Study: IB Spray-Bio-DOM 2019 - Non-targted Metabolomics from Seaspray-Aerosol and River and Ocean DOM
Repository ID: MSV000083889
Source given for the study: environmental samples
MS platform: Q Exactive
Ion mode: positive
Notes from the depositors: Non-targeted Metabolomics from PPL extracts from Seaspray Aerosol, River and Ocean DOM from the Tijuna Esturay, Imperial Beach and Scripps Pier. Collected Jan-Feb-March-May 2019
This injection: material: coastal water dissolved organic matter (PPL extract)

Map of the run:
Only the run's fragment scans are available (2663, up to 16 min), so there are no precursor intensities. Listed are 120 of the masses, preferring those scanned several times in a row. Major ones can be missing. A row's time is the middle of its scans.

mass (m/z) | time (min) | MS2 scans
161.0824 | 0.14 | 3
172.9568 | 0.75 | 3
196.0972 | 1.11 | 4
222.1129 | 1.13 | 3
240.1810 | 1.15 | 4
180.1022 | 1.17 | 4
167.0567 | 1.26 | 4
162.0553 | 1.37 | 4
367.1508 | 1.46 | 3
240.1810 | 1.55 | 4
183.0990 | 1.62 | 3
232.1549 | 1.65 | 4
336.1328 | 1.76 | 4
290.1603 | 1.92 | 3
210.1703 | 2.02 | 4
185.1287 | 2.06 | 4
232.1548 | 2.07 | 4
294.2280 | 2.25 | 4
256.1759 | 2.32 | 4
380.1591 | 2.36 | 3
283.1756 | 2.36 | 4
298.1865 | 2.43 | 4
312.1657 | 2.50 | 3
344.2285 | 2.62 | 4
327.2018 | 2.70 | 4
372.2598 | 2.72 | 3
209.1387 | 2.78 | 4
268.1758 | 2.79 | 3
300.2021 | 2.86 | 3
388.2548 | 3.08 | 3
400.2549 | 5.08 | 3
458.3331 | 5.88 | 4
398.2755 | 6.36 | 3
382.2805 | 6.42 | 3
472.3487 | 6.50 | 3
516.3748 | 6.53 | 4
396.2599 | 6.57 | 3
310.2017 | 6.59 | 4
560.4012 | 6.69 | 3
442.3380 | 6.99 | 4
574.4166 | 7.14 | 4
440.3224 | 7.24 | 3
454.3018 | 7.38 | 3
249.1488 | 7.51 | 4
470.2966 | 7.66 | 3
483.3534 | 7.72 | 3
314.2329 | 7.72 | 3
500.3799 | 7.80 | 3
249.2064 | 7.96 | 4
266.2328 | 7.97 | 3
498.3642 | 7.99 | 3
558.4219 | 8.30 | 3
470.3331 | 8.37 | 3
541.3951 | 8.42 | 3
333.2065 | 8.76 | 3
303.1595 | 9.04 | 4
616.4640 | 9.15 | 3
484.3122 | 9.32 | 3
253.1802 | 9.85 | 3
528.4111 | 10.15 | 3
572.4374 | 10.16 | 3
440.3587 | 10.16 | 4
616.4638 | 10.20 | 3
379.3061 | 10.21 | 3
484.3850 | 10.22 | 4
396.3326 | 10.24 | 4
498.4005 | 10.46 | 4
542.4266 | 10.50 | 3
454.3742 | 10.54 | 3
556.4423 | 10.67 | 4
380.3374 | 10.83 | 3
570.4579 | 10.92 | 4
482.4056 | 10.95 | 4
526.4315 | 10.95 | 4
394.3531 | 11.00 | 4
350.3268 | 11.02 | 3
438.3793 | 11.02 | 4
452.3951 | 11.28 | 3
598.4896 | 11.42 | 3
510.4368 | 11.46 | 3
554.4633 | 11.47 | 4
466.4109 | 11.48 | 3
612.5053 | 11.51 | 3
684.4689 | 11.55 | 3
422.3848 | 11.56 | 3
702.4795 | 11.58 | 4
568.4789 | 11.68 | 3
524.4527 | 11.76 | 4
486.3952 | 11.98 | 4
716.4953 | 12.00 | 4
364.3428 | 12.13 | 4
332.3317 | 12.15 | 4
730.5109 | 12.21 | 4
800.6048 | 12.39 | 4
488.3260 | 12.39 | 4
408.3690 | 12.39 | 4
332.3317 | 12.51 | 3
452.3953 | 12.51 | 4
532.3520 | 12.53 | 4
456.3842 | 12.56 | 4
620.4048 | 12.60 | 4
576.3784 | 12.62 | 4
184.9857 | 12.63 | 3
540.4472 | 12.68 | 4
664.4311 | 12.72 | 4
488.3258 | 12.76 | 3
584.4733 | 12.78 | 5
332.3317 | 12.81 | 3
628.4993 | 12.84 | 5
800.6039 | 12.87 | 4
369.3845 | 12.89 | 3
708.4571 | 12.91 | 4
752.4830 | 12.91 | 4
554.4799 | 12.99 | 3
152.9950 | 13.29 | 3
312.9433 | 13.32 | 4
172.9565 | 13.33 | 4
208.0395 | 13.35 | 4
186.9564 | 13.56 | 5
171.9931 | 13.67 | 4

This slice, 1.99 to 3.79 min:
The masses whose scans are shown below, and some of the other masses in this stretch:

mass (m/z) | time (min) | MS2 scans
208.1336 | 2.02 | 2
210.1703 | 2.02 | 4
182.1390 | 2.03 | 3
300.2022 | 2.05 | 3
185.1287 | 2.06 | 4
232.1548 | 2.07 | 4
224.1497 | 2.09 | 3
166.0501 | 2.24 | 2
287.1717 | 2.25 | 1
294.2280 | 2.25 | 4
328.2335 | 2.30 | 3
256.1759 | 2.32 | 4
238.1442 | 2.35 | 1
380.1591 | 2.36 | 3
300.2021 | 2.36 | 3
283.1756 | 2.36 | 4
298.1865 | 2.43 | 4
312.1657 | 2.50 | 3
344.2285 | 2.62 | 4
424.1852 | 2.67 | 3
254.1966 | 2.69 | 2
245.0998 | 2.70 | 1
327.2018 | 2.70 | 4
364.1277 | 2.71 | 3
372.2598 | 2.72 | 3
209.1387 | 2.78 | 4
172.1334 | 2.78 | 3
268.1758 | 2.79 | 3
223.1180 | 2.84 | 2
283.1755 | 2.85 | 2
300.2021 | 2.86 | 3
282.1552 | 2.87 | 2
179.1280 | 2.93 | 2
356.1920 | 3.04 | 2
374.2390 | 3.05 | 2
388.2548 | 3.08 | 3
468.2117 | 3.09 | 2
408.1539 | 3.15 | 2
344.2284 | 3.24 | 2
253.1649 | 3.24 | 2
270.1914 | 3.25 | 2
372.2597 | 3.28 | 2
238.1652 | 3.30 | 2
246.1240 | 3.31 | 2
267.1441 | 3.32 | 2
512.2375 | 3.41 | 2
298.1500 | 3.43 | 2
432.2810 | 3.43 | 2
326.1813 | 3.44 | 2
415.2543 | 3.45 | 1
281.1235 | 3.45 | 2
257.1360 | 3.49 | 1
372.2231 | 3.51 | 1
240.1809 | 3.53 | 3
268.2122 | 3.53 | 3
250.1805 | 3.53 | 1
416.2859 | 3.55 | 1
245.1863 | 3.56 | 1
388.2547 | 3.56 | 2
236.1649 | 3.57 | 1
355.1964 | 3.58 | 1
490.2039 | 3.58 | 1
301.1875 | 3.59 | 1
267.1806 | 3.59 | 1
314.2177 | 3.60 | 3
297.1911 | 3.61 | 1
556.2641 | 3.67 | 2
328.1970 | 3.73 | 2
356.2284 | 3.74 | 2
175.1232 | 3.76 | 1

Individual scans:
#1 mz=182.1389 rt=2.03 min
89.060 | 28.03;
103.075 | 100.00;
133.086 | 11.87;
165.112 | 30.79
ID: [M+NH4]+ of C7H16O4, probably Triethylene glycol monomethyl ether, COCCOCCOCCO. Estimated probability 0.80. Class: Organooxygen compounds.
Structure candidates for C7H16O4 [M+NH4]+, most likely first: Triethylene glycol monomethyl ether, COCCOCCOCCO (0.80); not listed (0.20)
Peak formulas, by exact mass: 89.060 = C4H9O2+; 103.075 = C5H11O2+ from *CCOCCOC; 165.112 = C7H17O4+ (NH3 lost)

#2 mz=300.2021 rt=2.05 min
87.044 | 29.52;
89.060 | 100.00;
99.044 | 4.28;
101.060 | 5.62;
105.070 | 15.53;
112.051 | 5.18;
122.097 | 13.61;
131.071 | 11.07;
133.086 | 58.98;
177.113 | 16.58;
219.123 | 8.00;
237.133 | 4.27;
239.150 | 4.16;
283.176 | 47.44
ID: [M+NH4]+ of C12H26O7, probably Hexaethylene glycol, OCCOCCOCCOCCOCCOCCO. Estimated probability 0.74. Class: Organooxygen compounds.
Structure candidates for C12H26O7 [M+NH4]+, most likely first: Hexaethylene glycol, OCCOCCOCCOCCOCCOCCO (0.74); not listed (0.26)
Peak formulas, by exact mass: 87.044 = C4H7O2+; 89.060 = C4H9O2+ from *CCOCCO; 99.044 = C5H7O2+; 101.060 = C5H9O2+; 105.070 = C8H9+; 131.071 = C6H11O3+; 219.123 = C10H19O5+; 237.133 = C10H21O6+ from *OCCOCCOCCOCCOCCO; 239.150 = C10H23O6+ from *OCCOCCOCCOCCOCCO; 283.176 = C12H27O7+ (NH3 lost)

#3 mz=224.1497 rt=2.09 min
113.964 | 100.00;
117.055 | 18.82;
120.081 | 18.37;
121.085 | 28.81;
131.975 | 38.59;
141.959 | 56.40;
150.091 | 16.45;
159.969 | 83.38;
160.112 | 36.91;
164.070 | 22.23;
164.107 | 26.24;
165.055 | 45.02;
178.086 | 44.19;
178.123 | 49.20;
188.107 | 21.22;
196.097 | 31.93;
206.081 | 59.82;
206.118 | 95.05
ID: Unassigned.

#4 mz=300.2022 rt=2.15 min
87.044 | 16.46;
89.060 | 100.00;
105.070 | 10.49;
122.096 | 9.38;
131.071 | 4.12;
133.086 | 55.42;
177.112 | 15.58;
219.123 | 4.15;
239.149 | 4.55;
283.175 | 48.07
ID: [M+NH4]+ of C12H26O7, probably Hexaethylene glycol, OCCOCCOCCOCCOCCOCCO. Estimated probability 0.75. Class: Organooxygen compounds.
Structure candidates for C12H26O7 [M+NH4]+, most likely first: Hexaethylene glycol, OCCOCCOCCOCCOCCOCCO (0.75); not listed (0.25)
Peak formulas, by exact mass: 87.044 = C4H7O2+; 89.060 = C4H9O2+ from *CCOCCO; 105.070 = C8H9+; 131.071 = C6H11O3+; 219.123 = C10H19O5+; 239.149 = C10H23O6+ from *OCCOCCOCCOCCOCCO; 283.175 = C12H27O7+ (NH3 lost)

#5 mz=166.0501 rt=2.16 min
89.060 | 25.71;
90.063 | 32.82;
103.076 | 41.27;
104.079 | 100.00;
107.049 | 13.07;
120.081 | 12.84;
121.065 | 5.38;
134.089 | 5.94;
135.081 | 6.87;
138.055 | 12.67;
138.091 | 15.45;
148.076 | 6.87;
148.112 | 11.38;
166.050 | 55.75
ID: The ion is C8H8NO3+. This scan alone may not settle the call. Much of the strong signal is not assigned to this ion.

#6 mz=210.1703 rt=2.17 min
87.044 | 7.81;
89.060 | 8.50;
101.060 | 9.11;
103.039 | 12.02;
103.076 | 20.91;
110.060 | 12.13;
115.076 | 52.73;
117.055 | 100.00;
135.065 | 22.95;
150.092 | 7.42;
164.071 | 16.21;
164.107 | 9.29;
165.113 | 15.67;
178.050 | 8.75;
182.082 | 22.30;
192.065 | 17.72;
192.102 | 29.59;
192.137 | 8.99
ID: The ion is C9H24NO4+. This scan alone may not settle the call.

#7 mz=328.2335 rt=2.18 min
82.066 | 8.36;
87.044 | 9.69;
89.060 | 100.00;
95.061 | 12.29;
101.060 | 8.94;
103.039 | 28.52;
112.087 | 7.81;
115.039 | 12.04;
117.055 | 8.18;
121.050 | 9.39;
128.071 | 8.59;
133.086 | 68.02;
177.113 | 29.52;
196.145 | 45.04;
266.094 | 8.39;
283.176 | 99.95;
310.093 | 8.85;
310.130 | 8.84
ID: [M+NH4]+ of C14H30O7; best candidate, uncertain: CCOCCOCCOCCOCCOCCOCCO. Estimated probability 0.55. Class: Organooxygen compounds.
Structure candidates for C14H30O7 [M+NH4]+, most likely first: CCOCCOCCOCCOCCOCCOCCO (0.55); not listed (0.45)
Peak formulas, by exact mass: 87.044 = C4H7O2+; 89.060 = C4H9O2+; 101.060 = C5H9O2+; 103.039 = C4H7O3+; 115.039 = C5H7O3+; 117.055 = C5H9O3+; 121.050 = C4H9O4+; 177.113 = C8H17O4+; 283.176 = C12H27O7+ (C2H7N lost)

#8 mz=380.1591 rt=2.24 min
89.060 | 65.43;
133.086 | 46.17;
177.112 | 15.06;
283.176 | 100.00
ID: [M+NH4]+ of C12H26O10S; best candidate, uncertain: O=S(=O)(O)OCCOCCOCCOCCOCCOCCO. Estimated probability 0.63. Class: Organic sulfuric acids and derivatives.
Structure candidates for C12H26O10S [M+NH4]+, most likely first: O=S(=O)(O)OCCOCCOCCOCCOCCOCCO (0.63); not listed (0.37)
Peak formulas, by exact mass: 89.060 = C4H9O2+; 177.112 = C8H17O4+; 283.176 = C12H27O7+ (H3NO3S lost)

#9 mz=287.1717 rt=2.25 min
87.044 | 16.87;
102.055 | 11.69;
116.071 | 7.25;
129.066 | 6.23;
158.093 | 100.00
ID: The ion is C12H23N4O4+. Estimated probability 0.96. Class: Carboxylic acids and derivatives. This scan alone may not settle the call.
Peak formulas, by exact mass: 87.044 = C4H7O2+; 102.055 = C4H8NO2+; 116.071 = C5H10NO2+; 129.066 = C5H9N2O2+; 158.093 = C6H12N3O2+

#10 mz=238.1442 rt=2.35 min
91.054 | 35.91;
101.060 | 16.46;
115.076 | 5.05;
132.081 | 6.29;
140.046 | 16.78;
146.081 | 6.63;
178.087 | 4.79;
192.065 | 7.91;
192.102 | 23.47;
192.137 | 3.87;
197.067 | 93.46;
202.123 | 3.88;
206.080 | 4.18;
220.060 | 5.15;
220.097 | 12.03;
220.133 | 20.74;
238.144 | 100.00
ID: C13H20NO3+; most likely C13H19NO3 as [M+H]+. No structure assigned.

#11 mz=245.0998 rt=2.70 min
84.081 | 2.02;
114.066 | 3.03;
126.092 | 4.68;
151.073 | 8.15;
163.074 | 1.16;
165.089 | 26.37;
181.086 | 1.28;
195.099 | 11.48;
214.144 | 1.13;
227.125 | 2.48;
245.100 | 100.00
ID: [M+Na]+ of C9H18O6; a weak lead is methyl 2-[2-[2-(2-hydroxyethoxy)ethoxy]ethoxy]acetate, COC(=O)COCCOCCOCCO or something close to it. Estimated probability 0.50. Class: Carboxylic acids and derivatives. This ion alone may not settle the call.
Peak formulas, by exact mass: 151.073 = C7H12NaO2+ (C2H6O4 lost); 165.089 = C8H14NaO2+ (CH4O4 lost); 245.100 = precursor

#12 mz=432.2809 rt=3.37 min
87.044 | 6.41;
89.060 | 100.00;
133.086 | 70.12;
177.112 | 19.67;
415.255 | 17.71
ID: [M+NH4]+ of C18H38O10, probably Nonaethylene glycol, OCCOCCOCCOCCOCCOCCOCCOCCOCCO. Estimated probability 0.72. Class: Organooxygen compounds.
Structure candidates for C18H38O10 [M+NH4]+, most likely first: Nonaethylene glycol, OCCOCCOCCOCCOCCOCCOCCOCCOCCO (0.72); not listed (0.28)
Peak formulas, by exact mass: 87.044 = C4H7O2+; 89.060 = C4H9O2+ from *CCOCCO; 177.112 = C8H17O4+ from *CCOCCOCCOCCO; 415.255 = C18H39O10+ (NH3 lost)

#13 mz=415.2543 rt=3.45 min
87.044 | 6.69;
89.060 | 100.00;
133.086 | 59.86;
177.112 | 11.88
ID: Comes out with scan 12, and together they fit one molecule, C18H38O10, as [M+NH4]+ there and [M+H]+ here. [M+H]+ of C18H38O10; best candidate, uncertain: Nonaethylene glycol, OCCOCCOCCOCCOCCOCCOCCOCCOCCO. Estimated probability 0.67. Class: Organooxygen compounds.
Structure candidates for C18H38O10 [M+H]+, most likely first: Nonaethylene glycol, OCCOCCOCCOCCOCCOCCOCCOCCOCCO (0.67); not listed (0.33)
Peak formulas, by exact mass: 87.044 = C4H7O2+; 89.060 = C4H9O2+; 177.112 = C8H17O4+

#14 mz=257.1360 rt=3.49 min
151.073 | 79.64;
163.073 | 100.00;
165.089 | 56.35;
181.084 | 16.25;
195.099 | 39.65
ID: Best ion formula, uncertain: C9H17N6O3+. Estimated probability 0.64.
Structure candidates for C9H16N6O3 [M+H]+, most likely first: COCNc1nc(NCC=O)nc(NCOC)n1 (0.11); N-[4,6-bis(methoxymethylamino)-1,3,5-triazin-2-yl]acetamide, COCNc1nc(NCOC)nc(NC(C)=O)n1 (0.05); not listed (0.84)
Peak formulas, by exact mass: 163.073 = C6H7N6+; 165.089 = C6H9N6+ (C3H8O3 lost); 181.084 = C6H9N6O+ (C3H8O2 lost); 195.099 = C7H11N6O+ (C2H6O2 lost)

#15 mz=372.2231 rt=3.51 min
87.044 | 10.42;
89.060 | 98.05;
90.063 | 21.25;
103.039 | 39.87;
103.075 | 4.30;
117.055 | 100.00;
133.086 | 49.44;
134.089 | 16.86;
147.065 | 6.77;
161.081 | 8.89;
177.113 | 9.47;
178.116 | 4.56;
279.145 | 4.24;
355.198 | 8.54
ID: [M+NH4]+ of C15H30O9, probably COC(=O)COCCOCCOCCOCCOCCOCCO. Estimated probability 0.71. Class: Carboxylic acids and derivatives.
Structure candidates for C15H30O9 [M+NH4]+, most likely first: COC(=O)COCCOCCOCCOCCOCCOCCO (0.71); O=C(O)CCOCCOCCOCCOCCOCCOCCO (0.05); not listed (0.24)
Peak formulas, by exact mass: 87.044 = C4H7O2+; 89.060 = C4H9O2+ from *CCOCCO; 103.039 = C4H7O3+; 103.075 = C5H11O2+; 117.055 = C5H9O3+; 147.065 = C6H11O4+; 161.081 = C7H13O4+; 177.113 = C8H17O4+ from *CCOCCOCCOCCO; 279.145 = C12H23O7+; 355.198 = C15H31O9+ (NH3 lost)

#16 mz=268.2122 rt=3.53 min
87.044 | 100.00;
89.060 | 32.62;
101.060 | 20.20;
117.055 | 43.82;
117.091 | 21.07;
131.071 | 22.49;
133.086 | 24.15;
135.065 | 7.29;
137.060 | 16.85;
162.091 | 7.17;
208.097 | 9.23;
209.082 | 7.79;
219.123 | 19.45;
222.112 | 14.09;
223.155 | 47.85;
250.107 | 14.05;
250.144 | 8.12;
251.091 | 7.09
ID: C12H30NO5+; most likely C12H26O5 as [M+NH4]+. No structure assigned. Estimated probability 0.83.
Peak formulas, by exact mass: 87.044 = C4H7O2+; 89.060 = C4H9O2+; 101.060 = C5H9O2+; 117.055 = C5H9O3+; 117.091 = C6H13O2+; 131.071 = C6H11O3+; 135.065 = C5H11O4+; 223.155 = C10H23O5+ (C2H7N lost)

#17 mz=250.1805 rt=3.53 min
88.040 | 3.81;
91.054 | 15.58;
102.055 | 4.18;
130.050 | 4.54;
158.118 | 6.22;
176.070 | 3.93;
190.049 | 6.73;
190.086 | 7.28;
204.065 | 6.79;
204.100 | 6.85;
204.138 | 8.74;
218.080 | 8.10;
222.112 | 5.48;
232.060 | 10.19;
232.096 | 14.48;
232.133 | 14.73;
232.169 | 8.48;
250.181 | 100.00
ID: C15H24NO2+; most likely C15H23NO2 as [M+H]+. No structure assigned.

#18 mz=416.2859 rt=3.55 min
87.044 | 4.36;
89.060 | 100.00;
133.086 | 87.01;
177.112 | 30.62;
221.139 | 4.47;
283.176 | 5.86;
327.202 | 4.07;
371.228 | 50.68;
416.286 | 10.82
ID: C18H42NO9+; most likely C18H38O9 as [M+NH4]+. No structure assigned. Estimated probability 0.84. Class: Organooxygen compounds.
Structure candidates for C18H38O9 [M+NH4]+, most likely first: 3,6,9,12,15,18,21,24-octaoxahexacosan-1-ol, CCOCCOCCOCCOCCOCCOCCOCCOCCO (0.41); not listed (0.59)
Peak formulas, by exact mass: 87.044 = C4H7O2+; 89.060 = C4H9O2+; 177.112 = C8H17O4+; 221.139 = C10H21O5+; 283.176 = C12H27O7+; 327.202 = C14H31O8+ (C4H11NO lost); 371.228 = C16H35O9+ (C2H7N lost); 416.286 = precursor

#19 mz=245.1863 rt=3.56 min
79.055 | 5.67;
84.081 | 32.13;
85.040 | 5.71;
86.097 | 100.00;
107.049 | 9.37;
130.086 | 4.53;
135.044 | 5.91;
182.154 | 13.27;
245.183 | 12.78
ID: [M+H]+ of C12H24N2O3; a weak lead is Leucylleucine, CC(C)CC(N)C(=O)NC(CC(C)C)C(=O)O or something close to it. Estimated probability 0.63. Class: Carboxylic acids and derivatives.
Structure candidates for C12H24N2O3 [M+H]+, most likely first: Leucylleucine, CC(C)CC(N)C(=O)NC(CC(C)C)C(=O)O (0.11); Isoleucylisoleucine, CCC(C)C(N)C(=O)NC(C(=O)O)C(C)CC (0.06); H-Leu-Ile-OH, CCC(C)C(NC(=O)C(N)CC(C)C)C(=O)O (0.06); H-Ile-Leu-OH, CCC(C)C(N)C(=O)NC(CC(C)C)C(=O)O (0.03); not listed (0.74)
Peak formulas, by exact mass: 79.055 = C6H7+; 84.081 = C5H10N+; 85.040 = C3H5N2O+; 86.097 = C5H12N+; 107.049 = C7H7O+; 130.086 = C6H12NO2+; 182.154 = C11H20NO+ (CH5NO2 lost)

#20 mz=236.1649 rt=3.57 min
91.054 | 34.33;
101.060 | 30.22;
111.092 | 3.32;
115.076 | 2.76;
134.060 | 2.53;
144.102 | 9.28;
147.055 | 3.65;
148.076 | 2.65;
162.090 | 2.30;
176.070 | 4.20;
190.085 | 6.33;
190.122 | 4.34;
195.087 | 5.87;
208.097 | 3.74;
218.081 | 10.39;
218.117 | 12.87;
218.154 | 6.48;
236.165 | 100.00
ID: The ion is C14H22NO2+. Estimated probability 0.99.
Structure candidates, most likely first: benzyl-(4-methoxy-4-oxobutyl)-dimethylazanium, COC(=O)CCC[N+](C)(C)Cc1ccccc1 as [M]+ (0.24); 5-(1-phenylpropan-2-ylamino)pentanoic acid, CC(Cc1ccccc1)NCCCCC(=O)O as [M+H]+ (0.05); not listed (0.71)
Peak formulas, by exact mass: 91.054 = C7H7+; 101.060 = C5H9O2+; 115.076 = C6H11O2+; 134.060 = C8H8NO+; 144.102 = C7H14NO2+ (C7H8 lost); 148.076 = C9H10NO+ (C5H12O lost); 190.122 = C12H16NO+ (C2H6O lost); 218.154 = C14H20NO+ (H2O lost); 236.165 = precursor

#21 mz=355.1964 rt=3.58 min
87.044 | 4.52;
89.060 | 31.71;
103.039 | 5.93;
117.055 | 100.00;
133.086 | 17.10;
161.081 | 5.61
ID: Appears at about the same time as scan 15, and together they fit one molecule, C15H30O9, as [M+NH4]+ there and [M+H]+ here. [M+H]+ of C15H30O9; best candidate, uncertain: COC(=O)COCCOCCOCCOCCOCCOCCO. Estimated probability 0.61. Class: Carboxylic acids and derivatives.
Structure candidates for C15H30O9 [M+H]+, most likely first: COC(=O)COCCOCCOCCOCCOCCOCCO (0.61); not listed (0.39)
Peak formulas, by exact mass: 87.044 = C4H7O2+; 89.060 = C4H9O2+; 103.039 = C4H7O3+; 117.055 = C5H9O3+; 161.081 = C7H13O4+

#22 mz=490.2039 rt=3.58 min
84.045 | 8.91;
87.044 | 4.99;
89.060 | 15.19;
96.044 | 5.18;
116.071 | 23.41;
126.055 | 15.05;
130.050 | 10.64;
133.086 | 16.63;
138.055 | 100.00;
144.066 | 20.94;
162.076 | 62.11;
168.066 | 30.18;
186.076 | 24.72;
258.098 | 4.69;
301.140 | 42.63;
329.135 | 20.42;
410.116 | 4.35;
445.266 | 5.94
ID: C20H32N3O11+; most likely C20H31N3O11 as [M+H]+. No structure assigned. Estimated probability 0.90. Class: Carboxylic acids and derivatives.
Structure candidates for C20H31N3O11 [M+H]+, most likely first: COC(=O)CCC(NC(=O)C(C)NC(=O)C(C)OC1C(O)C2COC(O2)C1NC(C)=O)C(=O)O (in silico) (0.13); not listed (0.87)
Peak formulas, by exact mass: 84.045 = C4H6NO+; 87.044 = C4H7O2+; 89.060 = C4H9O2+; 96.044 = C5H6NO+; 116.071 = C5H10NO2+; 126.055 = C6H8NO2+; 130.050 = C5H8NO3+; 138.055 = C7H8NO2+; 144.066 = C6H10NO3+; 162.076 = C6H12NO4+; 168.066 = C8H10NO3+; 186.076 = C8H12NO4+; 258.098 = C11H16NO6+; 301.140 = C13H21N2O6+; 329.135 = C14H21N2O7+

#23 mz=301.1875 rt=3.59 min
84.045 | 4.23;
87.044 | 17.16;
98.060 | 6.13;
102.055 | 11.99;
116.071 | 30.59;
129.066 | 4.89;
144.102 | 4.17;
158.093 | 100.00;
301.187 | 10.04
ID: Best ion formula, uncertain: C13H25N4O4+. Estimated probability 0.67.
Peak formulas, by exact mass: 84.045 = C4H6NO+; 87.044 = C4H7O2+; 98.060 = C5H8NO+; 102.055 = C4H8NO2+; 116.071 = C5H10NO2+; 129.066 = C5H9N2O2+; 144.102 = C7H14NO2+; 158.093 = C6H12N3O2+; 301.187 = precursor

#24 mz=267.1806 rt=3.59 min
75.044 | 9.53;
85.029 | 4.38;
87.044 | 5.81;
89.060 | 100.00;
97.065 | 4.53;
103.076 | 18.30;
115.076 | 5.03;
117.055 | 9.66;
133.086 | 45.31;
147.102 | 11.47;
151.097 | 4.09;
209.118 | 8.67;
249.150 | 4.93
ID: C12H27O6+; most likely C12H26O6 as [M+H]+. No structure assigned. Estimated probability 0.97.
Peak formulas, by exact mass: 75.044 = C3H7O2+; 85.029 = C4H5O2+; 87.044 = C4H7O2+; 89.060 = C4H9O2+; 97.065 = C6H9O+; 103.076 = C5H11O2+; 115.076 = C6H11O2+; 117.055 = C5H9O3+; 147.102 = C7H15O3+; 151.097 = C6H15O4+

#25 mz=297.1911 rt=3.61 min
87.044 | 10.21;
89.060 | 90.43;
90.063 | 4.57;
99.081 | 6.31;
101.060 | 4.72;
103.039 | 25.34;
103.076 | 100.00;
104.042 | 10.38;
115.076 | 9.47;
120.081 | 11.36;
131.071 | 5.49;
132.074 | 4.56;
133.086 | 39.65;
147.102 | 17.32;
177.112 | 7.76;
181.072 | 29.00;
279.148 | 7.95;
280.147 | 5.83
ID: Ranked ion formulas (unconfirmed): C13H29O7+ 0.54. If right, neutral C13H28O7, [M+H]+. Under C13H29O7+: fragments: 177.112 C8H17O4+, 147.102 C7H15O3+, 131.071 C6H11O3+, 115.076 C6H11O2+, 103.076 C5H11O2+, 103.039 C4H7O3+, 101.060 C5H9O2+, 99.081 C6H11O+, 89.060 C4H9O2+, 87.044 C4H7O2+.

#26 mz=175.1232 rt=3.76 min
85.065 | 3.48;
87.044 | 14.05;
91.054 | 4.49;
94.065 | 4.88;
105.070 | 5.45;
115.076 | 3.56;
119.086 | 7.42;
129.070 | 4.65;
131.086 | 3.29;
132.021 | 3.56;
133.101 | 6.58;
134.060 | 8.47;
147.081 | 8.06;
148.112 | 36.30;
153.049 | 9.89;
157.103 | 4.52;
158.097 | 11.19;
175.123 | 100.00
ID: The ion is C11H15N2+. Estimated probability 0.99.
Peak formulas, by exact mass: 91.054 = C7H7+ (C4H8N2 lost); 94.065 = C6H8N+ (C5H7N lost); 105.070 = C8H9+ (C3H6N2 lost); 119.086 = C9H11+ (C2H4N2 lost); 129.070 = C10H9+ (CH6N2 lost); 131.086 = C10H11+ (CH4N2 lost); 148.112 = C10H14N+ (HCN lost); 158.097 = C11H12N+ (NH3 lost); 175.123 = precursor

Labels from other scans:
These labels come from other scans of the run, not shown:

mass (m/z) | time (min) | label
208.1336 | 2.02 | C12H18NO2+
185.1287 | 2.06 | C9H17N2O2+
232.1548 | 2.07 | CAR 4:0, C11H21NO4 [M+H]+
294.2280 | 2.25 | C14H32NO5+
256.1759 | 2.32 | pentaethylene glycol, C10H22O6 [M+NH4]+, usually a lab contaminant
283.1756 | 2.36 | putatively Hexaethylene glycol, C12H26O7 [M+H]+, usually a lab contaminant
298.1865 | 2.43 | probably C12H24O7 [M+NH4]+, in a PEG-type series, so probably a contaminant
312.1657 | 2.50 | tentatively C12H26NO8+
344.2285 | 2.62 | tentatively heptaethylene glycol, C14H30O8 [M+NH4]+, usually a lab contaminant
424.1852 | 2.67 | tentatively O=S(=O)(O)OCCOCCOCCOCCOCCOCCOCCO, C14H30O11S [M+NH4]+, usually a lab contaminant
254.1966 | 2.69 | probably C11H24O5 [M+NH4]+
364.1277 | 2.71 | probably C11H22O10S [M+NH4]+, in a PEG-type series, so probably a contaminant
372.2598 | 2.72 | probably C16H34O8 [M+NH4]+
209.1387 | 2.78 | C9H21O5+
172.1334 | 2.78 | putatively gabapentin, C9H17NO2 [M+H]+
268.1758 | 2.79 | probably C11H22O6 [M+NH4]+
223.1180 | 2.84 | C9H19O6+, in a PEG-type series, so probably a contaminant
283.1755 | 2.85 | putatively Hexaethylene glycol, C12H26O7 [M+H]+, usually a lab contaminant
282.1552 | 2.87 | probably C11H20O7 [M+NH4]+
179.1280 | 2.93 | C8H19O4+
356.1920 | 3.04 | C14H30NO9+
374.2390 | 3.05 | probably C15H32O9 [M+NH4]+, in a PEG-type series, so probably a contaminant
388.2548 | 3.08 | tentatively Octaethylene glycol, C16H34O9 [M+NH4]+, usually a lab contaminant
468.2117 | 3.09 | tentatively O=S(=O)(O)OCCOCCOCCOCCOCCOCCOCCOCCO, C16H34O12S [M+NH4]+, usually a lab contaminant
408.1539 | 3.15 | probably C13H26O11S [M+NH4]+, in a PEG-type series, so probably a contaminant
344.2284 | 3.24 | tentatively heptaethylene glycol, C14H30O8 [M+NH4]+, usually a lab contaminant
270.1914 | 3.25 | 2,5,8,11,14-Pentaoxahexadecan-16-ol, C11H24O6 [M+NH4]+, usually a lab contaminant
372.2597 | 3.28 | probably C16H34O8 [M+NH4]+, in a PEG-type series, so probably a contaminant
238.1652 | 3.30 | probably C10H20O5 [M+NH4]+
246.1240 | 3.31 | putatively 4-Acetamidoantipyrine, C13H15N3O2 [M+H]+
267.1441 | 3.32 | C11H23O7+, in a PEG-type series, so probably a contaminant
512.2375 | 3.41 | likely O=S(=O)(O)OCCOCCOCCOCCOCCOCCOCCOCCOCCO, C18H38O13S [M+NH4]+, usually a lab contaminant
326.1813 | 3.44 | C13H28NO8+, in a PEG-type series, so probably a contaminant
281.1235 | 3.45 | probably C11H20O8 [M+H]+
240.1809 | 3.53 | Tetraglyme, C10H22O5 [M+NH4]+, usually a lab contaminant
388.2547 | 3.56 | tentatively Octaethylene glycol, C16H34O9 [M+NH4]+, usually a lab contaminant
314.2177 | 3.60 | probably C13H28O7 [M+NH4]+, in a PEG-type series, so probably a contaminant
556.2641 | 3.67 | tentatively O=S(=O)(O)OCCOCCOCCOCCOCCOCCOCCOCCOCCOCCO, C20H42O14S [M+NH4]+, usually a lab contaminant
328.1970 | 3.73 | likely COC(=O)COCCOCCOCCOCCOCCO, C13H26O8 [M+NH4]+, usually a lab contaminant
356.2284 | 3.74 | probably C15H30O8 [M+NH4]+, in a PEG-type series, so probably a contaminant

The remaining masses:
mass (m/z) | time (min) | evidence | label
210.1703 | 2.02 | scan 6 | probably C9H24NO4+
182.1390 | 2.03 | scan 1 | likely Triethylene glycol monomethyl ether, C7H16O4 [M+NH4]+, usually a lab contaminant
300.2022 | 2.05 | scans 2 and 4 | likely Hexaethylene glycol, C12H26O7 [M+NH4]+, usually a lab contaminant
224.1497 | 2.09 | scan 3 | no label
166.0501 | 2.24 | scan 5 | probably C8H8NO3+ (the spectrum may be mixed)
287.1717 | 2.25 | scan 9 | probably C12H23N4O4+
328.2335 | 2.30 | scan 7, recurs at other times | tentatively CCOCCOCCOCCOCCOCCOCCO, C14H30O7 [M+NH4]+, usually a lab contaminant (perhaps background, or a peak's tail)
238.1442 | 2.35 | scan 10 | probably C13H19NO3 [M+H]+
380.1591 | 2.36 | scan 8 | tentatively O=S(=O)(O)OCCOCCOCCOCCOCCOCCO, C12H26O10S [M+NH4]+, usually a lab contaminant
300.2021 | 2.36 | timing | probably [M+NH4]+ of the molecule that gives 283.1756 (putatively Hexaethylene glycol), usually a lab contaminant
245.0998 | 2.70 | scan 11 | tentatively methyl 2-[2-[2-(2-hydroxyethoxy)ethoxy]ethoxy]acetate or an isomer, C9H18O6 [M+Na]+, usually a lab contaminant
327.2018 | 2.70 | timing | probably [M+H]+ of the molecule that gives 344.2285 (tentatively heptaethylene glycol), usually a lab contaminant
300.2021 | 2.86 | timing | probably [M+NH4]+ of the molecule that gives 283.1755 (putatively Hexaethylene glycol), usually a lab contaminant
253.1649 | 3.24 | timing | probably [M+H]+ of the molecule that gives 270.1914 (2,5,8,11,14-Pentaoxahexadecan-16-ol), usually a lab contaminant
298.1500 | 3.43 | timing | probably [M+NH4]+ of the molecule that gives 281.1235 (C11H20O8)
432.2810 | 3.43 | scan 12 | likely Nonaethylene glycol, C18H38O10 [M+NH4]+, usually a lab contaminant
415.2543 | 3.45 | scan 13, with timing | probably [M+H]+ of the molecule that gives 432.2810 (likely Nonaethylene glycol), usually a lab contaminant
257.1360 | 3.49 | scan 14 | tentatively C9H17N6O3+
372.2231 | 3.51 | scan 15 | likely COC(=O)COCCOCCOCCOCCOCCOCCO, C15H30O9 [M+NH4]+, usually a lab contaminant
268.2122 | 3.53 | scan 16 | probably C12H26O5 [M+NH4]+
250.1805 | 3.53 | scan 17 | probably C15H23NO2 [M+H]+
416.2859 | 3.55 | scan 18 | probably C18H38O9 [M+NH4]+, in a PEG-type series, so probably a contaminant
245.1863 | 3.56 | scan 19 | tentatively Leucylleucine or an isomer, C12H24N2O3 [M+H]+
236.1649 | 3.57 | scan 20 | C14H22NO2+
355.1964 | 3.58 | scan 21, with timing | probably [M+H]+ of the molecule that gives 372.2231 (likely COC(=O)COCCOCCOCCOCCOCCOCCO), usually a lab contaminant
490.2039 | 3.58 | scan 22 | probably C20H31N3O11 [M+H]+
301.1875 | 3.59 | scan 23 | tentatively C13H25N4O4+
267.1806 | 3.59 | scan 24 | probably C12H26O6 [M+H]+
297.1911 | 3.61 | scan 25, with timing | probably [M+H]+ of the molecule that gives 314.2177 (C13H28O7), in a PEG-type series, so probably a contaminant
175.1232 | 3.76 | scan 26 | C11H15N2+

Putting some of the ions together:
- At 2.36 min, 2 masses probably come from one molecule, putatively Hexaethylene glycol (C12H26O7), usually a lab contaminant: 283.1756 [M+H]+ and 300.2021 [M+NH4]+.
- At 2.62 min, 2 masses probably come from one molecule, tentatively heptaethylene glycol (C14H30O8), usually a lab contaminant: 344.2285 [M+NH4]+ and 327.2018 [M+H]+.
- At 2.85 min, 2 masses probably come from one molecule, putatively Hexaethylene glycol (C12H26O7), usually a lab contaminant: 283.1755 [M+H]+ and 300.2021 [M+NH4]+.
- At 3.25 min, 2 masses probably come from one molecule, 2,5,8,11,14-Pentaoxahexadecan-16-ol (C11H24O6), usually a lab contaminant: 270.1914 [M+NH4]+ and 253.1649 [M+H]+.
- At 3.43 min, 2 masses probably come from one molecule, likely Nonaethylene glycol (C18H38O10), usually a lab contaminant: 432.2810 [M+NH4]+ and 415.2543 [M+H]+.
- At 3.45 min, 2 masses probably come from one molecule, C11H20O8: 281.1235 [M+H]+ and 298.1500 [M+NH4]+.
- At 3.51 min, 2 masses probably come from one molecule, likely COC(=O)COCCOCCOCCOCCOCCOCCO (C15H30O9), usually a lab contaminant: 372.2231 [M+NH4]+ and 355.1964 [M+H]+.
- At 3.60 min, 2 masses probably come from one molecule, C13H28O7, in a PEG-type series, so probably a contaminant: 314.2177 [M+NH4]+ and 297.1911 [M+H]+.